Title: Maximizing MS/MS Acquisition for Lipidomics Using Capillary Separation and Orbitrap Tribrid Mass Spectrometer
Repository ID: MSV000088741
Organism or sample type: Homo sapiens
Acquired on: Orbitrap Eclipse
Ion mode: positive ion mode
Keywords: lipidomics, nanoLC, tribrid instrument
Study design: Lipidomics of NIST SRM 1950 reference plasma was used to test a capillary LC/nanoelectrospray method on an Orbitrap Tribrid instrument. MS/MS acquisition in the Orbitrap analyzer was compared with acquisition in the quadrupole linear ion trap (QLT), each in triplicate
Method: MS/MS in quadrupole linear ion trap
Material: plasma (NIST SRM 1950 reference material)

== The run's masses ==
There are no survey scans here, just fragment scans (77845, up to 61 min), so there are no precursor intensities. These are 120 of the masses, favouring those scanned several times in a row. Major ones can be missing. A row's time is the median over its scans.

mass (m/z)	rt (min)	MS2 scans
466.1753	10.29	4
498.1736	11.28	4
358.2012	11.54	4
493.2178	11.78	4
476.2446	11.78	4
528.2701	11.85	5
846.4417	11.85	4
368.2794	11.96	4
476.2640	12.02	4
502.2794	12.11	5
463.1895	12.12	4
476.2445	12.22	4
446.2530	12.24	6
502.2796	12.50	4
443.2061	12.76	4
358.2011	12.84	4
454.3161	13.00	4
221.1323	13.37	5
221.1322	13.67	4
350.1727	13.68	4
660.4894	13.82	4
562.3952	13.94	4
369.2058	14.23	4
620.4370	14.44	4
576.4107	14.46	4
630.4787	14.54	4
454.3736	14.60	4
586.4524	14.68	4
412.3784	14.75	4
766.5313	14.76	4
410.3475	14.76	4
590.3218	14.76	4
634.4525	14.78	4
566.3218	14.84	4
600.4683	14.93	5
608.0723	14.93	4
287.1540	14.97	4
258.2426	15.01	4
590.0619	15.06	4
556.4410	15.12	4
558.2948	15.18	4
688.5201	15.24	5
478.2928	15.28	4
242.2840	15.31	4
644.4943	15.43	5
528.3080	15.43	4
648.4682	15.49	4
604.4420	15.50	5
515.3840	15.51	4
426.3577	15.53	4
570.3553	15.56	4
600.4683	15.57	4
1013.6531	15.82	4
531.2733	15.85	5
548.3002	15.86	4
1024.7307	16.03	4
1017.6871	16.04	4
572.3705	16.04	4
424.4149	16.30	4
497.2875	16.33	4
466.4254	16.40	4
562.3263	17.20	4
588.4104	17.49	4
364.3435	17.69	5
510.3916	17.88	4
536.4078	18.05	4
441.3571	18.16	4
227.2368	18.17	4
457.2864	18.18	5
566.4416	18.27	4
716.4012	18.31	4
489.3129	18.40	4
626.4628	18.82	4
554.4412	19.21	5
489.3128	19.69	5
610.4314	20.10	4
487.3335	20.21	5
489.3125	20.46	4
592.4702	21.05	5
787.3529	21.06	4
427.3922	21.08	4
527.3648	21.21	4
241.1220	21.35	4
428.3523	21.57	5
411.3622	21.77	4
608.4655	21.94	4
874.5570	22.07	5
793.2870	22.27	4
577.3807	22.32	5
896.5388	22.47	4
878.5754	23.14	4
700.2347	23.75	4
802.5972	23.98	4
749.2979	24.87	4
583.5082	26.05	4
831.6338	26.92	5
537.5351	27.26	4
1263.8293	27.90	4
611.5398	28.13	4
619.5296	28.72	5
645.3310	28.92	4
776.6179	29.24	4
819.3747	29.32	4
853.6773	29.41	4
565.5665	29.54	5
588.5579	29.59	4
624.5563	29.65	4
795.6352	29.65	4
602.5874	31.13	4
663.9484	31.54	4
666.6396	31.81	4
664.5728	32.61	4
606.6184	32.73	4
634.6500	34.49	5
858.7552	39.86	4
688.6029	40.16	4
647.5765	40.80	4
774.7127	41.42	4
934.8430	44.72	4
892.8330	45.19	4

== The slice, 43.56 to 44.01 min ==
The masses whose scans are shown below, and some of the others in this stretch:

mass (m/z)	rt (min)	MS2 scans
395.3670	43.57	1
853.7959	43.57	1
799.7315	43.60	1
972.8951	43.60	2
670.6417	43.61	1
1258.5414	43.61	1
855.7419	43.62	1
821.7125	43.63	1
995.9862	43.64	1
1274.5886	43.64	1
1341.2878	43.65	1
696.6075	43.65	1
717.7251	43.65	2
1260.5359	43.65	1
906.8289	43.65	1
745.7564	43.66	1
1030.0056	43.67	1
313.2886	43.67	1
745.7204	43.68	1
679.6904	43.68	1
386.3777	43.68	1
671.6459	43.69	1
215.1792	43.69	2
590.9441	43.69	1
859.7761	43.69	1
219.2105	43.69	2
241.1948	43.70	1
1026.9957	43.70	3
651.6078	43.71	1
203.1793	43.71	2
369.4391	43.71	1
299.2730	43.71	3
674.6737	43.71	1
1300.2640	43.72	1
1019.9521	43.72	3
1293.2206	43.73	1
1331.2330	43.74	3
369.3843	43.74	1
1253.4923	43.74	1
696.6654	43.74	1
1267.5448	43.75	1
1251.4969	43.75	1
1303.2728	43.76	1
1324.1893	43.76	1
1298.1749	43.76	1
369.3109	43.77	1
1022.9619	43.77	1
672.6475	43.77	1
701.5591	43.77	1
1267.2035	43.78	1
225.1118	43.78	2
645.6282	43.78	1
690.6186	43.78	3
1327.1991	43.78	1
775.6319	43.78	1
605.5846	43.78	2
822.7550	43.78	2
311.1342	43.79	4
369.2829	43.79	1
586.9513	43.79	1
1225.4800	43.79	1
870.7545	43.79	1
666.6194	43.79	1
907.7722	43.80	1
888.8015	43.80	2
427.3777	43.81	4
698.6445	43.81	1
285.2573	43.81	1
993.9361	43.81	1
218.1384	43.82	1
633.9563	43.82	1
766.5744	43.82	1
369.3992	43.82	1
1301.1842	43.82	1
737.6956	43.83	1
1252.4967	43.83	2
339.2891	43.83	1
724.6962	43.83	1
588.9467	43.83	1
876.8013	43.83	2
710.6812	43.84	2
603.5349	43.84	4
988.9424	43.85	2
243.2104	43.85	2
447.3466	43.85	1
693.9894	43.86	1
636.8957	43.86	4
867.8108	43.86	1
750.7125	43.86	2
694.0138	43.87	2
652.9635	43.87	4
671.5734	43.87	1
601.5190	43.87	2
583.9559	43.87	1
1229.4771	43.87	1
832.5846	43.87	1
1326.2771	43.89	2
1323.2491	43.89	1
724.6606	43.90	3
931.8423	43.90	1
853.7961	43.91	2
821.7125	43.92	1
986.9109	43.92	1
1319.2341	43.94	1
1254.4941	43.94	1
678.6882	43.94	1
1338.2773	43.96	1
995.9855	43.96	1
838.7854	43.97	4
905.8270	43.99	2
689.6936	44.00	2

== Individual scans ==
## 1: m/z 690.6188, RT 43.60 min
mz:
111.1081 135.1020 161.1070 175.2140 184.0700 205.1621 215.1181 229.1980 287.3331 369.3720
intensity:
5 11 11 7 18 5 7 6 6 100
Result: A weak lead: CE 20:4, C47H76O2, [M+NH4]+.
Assigned peaks: 369.3720 C24H49O2+

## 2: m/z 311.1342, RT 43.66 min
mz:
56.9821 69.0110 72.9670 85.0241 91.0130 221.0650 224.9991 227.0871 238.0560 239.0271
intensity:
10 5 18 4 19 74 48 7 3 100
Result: Reads as siloxane background ion. This scan alone may not settle the call.

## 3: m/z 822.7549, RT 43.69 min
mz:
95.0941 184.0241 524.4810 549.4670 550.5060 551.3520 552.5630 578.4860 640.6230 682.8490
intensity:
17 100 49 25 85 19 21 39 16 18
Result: Tentative composition C51H100NO6+.

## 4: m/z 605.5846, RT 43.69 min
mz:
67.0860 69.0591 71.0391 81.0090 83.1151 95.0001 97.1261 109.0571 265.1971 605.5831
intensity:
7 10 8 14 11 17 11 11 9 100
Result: Formula: undetermined. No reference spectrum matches.

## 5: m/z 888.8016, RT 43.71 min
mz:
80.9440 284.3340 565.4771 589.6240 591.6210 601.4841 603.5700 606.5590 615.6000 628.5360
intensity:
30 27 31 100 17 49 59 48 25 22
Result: Composition C56H106NO6+; not identified further.

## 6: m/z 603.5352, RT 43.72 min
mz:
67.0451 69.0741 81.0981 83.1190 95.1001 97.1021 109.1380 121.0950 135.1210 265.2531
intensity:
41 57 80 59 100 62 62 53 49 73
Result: Tentative composition C39H71O4+.

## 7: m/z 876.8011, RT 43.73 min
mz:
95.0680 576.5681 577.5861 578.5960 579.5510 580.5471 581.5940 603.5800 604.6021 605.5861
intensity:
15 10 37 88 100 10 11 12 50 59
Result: Tentative composition C55H106NO6+.
Assigned peaks: 605.5861 C40H77O3+ | 604.6021 C40H78NO2+ | 576.5681 C38H74NO2+

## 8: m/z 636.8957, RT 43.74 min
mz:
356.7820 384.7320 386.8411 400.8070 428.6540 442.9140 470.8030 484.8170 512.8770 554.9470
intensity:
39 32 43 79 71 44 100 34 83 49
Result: Reads as inorganic or metal-containing ion.

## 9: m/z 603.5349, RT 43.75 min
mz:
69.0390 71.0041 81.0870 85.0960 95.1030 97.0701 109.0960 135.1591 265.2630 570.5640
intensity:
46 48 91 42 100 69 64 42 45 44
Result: Tentative composition C39H71O4+. Some main peaks are unassigned, so the spectrum may be mixed.

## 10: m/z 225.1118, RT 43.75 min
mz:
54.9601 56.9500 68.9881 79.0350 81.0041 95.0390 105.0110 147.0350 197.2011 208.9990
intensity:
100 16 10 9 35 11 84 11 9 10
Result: Composition C12H17O4+; not identified further. This scan alone may not settle the call.

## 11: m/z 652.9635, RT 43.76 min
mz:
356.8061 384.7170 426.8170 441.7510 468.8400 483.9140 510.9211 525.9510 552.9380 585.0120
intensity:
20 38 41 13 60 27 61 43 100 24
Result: Reads as inorganic or metal-containing ion.

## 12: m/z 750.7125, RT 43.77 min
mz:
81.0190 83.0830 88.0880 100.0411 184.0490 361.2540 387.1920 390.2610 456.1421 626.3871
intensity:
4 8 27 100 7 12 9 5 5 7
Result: Tentative composition C51H92NO2+. This scan alone may not settle the call. Some main peaks are unassigned, so the spectrum may be mixed.

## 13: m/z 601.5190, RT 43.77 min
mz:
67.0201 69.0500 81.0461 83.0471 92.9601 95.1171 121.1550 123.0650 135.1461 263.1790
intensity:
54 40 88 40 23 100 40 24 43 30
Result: Composition C39H69O4+; not identified further. This scan alone may not settle the call.

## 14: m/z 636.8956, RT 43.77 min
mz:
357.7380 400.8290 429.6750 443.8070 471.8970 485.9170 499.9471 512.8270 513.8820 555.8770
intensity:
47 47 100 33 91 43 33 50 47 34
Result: Reads as inorganic or metal-containing ion.

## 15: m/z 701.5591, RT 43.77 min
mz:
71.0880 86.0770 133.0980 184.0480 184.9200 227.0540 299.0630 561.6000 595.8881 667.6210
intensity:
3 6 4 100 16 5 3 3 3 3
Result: Tentative composition C39H78N2O6P+.

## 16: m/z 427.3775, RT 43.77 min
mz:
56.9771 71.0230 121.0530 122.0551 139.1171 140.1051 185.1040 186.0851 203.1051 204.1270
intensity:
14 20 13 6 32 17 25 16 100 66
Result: Composition C26H51O4+; not identified further. This scan alone may not settle the call. Some main peaks are unassigned, so the spectrum may be mixed.

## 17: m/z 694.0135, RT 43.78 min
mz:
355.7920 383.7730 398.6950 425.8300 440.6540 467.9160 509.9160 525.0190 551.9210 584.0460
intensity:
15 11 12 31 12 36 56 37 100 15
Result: Reads as inorganic or metal-containing ion.

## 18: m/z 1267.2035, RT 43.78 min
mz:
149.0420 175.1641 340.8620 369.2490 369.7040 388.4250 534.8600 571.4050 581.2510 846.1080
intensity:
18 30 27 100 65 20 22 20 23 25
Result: Tentative composition C86H156NO4+. This ion alone may not settle the call. Some main peaks are unassigned, so the spectrum may be mixed.

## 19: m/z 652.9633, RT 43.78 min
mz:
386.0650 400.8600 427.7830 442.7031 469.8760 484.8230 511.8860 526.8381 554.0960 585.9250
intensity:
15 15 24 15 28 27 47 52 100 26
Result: Reads as inorganic or metal-containing ion. This scan alone may not settle the call.

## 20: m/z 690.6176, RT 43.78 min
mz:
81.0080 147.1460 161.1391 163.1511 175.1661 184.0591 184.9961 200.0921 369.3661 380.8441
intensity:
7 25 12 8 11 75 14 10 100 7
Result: Tentative composition C47H80NO2+. This scan alone may not settle the call. Some main peaks are unassigned, so the spectrum may be mixed.

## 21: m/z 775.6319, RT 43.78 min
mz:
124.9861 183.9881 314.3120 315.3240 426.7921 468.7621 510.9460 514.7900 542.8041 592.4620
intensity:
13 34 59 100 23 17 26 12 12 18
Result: Tentative composition C43H88N2O7P+.

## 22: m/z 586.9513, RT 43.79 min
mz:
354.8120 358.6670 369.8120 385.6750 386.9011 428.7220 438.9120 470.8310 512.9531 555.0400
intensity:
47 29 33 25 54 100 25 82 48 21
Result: Reads as inorganic or metal-containing ion.

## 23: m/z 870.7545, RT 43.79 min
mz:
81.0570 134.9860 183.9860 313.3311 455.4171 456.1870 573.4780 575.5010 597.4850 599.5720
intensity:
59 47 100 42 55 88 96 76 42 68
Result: Composition C55H100NO6+; not identified further.

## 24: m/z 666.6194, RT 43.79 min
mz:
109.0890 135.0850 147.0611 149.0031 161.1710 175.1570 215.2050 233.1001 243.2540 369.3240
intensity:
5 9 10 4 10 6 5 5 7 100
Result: Composition C45H80NO2+; not identified further. This scan alone may not settle the call. Some main peaks are unassigned, so the spectrum may be mixed.

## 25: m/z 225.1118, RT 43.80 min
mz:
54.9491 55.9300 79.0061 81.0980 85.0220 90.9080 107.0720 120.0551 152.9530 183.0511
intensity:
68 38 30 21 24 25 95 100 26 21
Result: Tentative composition C12H17O4+. This scan alone may not settle the call. Some main peaks are unassigned, so the spectrum may be mixed.

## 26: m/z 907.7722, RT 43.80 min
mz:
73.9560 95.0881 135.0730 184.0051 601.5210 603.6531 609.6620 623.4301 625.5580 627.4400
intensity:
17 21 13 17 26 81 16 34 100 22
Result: Tentative composition C57H104NaO6+. This scan alone may not settle the call.

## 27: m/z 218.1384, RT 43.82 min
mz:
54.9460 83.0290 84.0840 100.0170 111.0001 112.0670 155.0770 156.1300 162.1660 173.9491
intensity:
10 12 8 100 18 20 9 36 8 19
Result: Tentative composition C10H20NO4+.

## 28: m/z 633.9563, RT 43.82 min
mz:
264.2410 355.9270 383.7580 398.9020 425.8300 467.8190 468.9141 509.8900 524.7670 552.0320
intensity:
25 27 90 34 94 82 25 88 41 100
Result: Reads as inorganic or metal-containing ion.

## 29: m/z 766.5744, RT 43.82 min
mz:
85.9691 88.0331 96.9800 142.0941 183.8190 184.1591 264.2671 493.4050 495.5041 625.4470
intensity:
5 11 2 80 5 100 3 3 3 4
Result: Tentative composition C44H81NO7P+. Some main peaks are unassigned, so the spectrum may be mixed.

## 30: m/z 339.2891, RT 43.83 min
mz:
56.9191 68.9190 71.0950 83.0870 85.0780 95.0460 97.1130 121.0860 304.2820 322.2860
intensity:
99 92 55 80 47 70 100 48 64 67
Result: Formula: undetermined. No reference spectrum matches.

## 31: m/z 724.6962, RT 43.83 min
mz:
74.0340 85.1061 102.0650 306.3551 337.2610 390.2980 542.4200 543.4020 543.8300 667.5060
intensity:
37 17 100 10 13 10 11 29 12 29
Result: Tentative composition C49H90NO2+. Some main peaks are unassigned, so the spectrum may be mixed.

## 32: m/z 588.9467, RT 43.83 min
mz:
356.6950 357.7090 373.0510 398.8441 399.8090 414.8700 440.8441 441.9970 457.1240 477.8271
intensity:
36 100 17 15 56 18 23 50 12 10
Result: Reads as inorganic or metal-containing ion.

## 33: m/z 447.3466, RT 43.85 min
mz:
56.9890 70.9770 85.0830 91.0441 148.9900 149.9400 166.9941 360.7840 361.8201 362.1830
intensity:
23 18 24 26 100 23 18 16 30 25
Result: Tentative composition C28H47O4+. Some main peaks are unassigned, so the spectrum may be mixed.

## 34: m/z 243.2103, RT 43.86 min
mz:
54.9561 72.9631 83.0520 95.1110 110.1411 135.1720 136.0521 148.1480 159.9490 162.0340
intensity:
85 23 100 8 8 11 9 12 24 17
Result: Tentative composition C18H27+. This scan alone may not settle the call. Some main peaks are unassigned, so the spectrum may be mixed.

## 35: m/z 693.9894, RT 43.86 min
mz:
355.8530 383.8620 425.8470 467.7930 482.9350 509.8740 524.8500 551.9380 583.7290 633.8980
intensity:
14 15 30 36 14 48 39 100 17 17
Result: Reads as inorganic or metal-containing ion.

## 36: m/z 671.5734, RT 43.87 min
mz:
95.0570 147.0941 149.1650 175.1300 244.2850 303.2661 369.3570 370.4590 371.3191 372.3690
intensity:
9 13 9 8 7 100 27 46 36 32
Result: Tentative composition C45H76NaO2+. This ion alone may not settle the call.

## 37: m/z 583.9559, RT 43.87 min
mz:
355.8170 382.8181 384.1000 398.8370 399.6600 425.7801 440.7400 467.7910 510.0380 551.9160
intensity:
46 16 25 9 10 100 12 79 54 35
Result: Reads as inorganic or metal-containing ion.

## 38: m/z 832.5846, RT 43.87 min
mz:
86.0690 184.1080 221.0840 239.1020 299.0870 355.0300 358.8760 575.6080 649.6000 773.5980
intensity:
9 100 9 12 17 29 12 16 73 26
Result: Tentative composition C48H83NO8P+.

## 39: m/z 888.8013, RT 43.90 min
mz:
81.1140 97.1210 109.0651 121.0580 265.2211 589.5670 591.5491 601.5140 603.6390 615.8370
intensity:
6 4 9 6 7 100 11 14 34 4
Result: Composition C56H106NO6+; not identified further.

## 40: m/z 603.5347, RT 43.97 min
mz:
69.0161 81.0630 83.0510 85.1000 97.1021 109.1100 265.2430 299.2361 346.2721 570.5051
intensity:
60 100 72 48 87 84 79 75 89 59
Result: Composition C39H71O4+; not identified further. This scan alone may not settle the call. Some main peaks are unassigned, so the spectrum may be mixed.

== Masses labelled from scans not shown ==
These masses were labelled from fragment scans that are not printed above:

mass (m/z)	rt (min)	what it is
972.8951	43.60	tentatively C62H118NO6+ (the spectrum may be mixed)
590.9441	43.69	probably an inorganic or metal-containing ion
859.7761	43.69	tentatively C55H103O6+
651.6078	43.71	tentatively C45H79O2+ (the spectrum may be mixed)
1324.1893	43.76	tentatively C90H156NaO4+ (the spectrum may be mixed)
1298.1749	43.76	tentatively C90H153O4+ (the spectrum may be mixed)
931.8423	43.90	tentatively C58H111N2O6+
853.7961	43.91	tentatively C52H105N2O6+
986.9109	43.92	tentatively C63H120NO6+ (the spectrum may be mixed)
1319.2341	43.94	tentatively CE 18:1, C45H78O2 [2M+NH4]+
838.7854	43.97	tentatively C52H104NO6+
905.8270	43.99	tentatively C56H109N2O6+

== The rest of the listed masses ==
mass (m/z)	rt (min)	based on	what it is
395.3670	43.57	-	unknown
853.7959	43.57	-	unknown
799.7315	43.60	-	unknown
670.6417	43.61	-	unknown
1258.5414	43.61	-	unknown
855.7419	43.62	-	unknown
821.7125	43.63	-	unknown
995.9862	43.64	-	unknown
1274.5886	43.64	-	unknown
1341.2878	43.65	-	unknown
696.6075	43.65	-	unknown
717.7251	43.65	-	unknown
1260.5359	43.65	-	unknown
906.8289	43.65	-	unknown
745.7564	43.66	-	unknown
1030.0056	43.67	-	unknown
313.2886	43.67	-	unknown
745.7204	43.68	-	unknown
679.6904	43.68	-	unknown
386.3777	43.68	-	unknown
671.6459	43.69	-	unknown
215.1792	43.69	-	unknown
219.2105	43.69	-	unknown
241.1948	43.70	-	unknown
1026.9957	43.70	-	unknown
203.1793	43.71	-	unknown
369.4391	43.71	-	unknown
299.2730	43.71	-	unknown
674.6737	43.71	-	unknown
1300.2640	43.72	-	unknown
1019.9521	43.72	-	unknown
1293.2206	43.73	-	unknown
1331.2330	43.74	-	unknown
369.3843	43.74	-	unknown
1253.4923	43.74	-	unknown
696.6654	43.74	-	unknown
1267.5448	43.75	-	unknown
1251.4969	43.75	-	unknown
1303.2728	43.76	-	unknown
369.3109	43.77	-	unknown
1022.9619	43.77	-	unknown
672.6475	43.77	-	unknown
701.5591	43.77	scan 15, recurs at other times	tentatively C39H78N2O6P+ (perhaps background, or a peak's tail)
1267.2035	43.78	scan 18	tentatively C86H156NO4+ (the spectrum may be mixed)
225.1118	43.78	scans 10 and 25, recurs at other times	probably C12H17O4+ (perhaps background, or a peak's tail)
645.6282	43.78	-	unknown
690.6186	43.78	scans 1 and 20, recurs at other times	tentatively CE 20:4, C47H76O2 [M+NH4]+ (perhaps background, or a peak's tail)
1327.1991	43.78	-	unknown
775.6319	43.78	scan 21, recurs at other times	tentatively C43H88N2O7P+ (perhaps background, or a peak's tail)
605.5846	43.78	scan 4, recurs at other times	unknown (perhaps background, or a peak's tail)
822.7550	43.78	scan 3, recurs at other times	tentatively C51H100NO6+ (perhaps background, or a peak's tail)
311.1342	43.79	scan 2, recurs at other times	probably a siloxane background ion (perhaps background, or a peak's tail)
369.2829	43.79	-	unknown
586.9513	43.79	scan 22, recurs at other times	probably an inorganic or metal-containing ion (perhaps background, or a peak's tail)
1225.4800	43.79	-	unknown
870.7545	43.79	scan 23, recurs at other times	probably C55H100NO6+ (perhaps background, or a peak's tail)
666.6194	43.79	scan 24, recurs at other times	probably C45H80NO2+ (the spectrum may be mixed) (perhaps background, or a peak's tail)
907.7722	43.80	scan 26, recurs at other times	tentatively C57H104NaO6+ (perhaps background, or a peak's tail)
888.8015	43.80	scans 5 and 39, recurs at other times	probably C56H106NO6+ (perhaps background, or a peak's tail)
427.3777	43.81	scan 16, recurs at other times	probably C26H51O4+ (the spectrum may be mixed) (perhaps background, or a peak's tail)
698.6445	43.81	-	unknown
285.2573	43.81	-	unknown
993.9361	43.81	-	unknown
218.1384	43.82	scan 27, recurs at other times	tentatively C10H20NO4+ (perhaps background, or a peak's tail)
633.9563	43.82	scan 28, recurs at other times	probably an inorganic or metal-containing ion (perhaps background, or a peak's tail)
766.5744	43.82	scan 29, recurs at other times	tentatively C44H81NO7P+ (the spectrum may be mixed) (perhaps background, or a peak's tail)
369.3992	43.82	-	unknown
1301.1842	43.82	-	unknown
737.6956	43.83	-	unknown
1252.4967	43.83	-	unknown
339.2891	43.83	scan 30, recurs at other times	unknown (perhaps background, or a peak's tail)
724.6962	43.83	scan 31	tentatively C49H90NO2+ (the spectrum may be mixed)
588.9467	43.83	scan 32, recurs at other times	probably an inorganic or metal-containing ion (perhaps background, or a peak's tail)
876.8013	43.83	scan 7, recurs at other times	tentatively C55H106NO6+ (perhaps background, or a peak's tail)
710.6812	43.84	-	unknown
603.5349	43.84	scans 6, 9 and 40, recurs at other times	tentatively C39H71O4+ (perhaps background, or a peak's tail)
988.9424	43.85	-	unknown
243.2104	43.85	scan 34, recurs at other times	tentatively C18H27+ (the spectrum may be mixed) (perhaps background, or a peak's tail)
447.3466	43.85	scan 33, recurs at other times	tentatively C28H47O4+ (the spectrum may be mixed) (perhaps background, or a peak's tail)
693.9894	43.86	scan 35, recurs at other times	probably an inorganic or metal-containing ion (perhaps background, or a peak's tail)
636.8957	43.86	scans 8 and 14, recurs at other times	probably an inorganic or metal-containing ion (perhaps background, or a peak's tail)
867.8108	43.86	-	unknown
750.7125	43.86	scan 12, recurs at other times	tentatively C51H92NO2+ (the spectrum may be mixed) (perhaps background, or a peak's tail)
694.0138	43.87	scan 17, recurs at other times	probably an inorganic or metal-containing ion (perhaps background, or a peak's tail)
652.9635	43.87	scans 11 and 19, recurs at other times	probably an inorganic or metal-containing ion (perhaps background, or a peak's tail)
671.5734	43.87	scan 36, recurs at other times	tentatively C45H76NaO2+ (perhaps background, or a peak's tail)
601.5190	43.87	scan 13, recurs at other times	probably C39H69O4+ (perhaps background, or a peak's tail)
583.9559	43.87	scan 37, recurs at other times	probably an inorganic or metal-containing ion (perhaps background, or a peak's tail)
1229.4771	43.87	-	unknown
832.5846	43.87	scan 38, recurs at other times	tentatively C48H83NO8P+ (perhaps background, or a peak's tail)
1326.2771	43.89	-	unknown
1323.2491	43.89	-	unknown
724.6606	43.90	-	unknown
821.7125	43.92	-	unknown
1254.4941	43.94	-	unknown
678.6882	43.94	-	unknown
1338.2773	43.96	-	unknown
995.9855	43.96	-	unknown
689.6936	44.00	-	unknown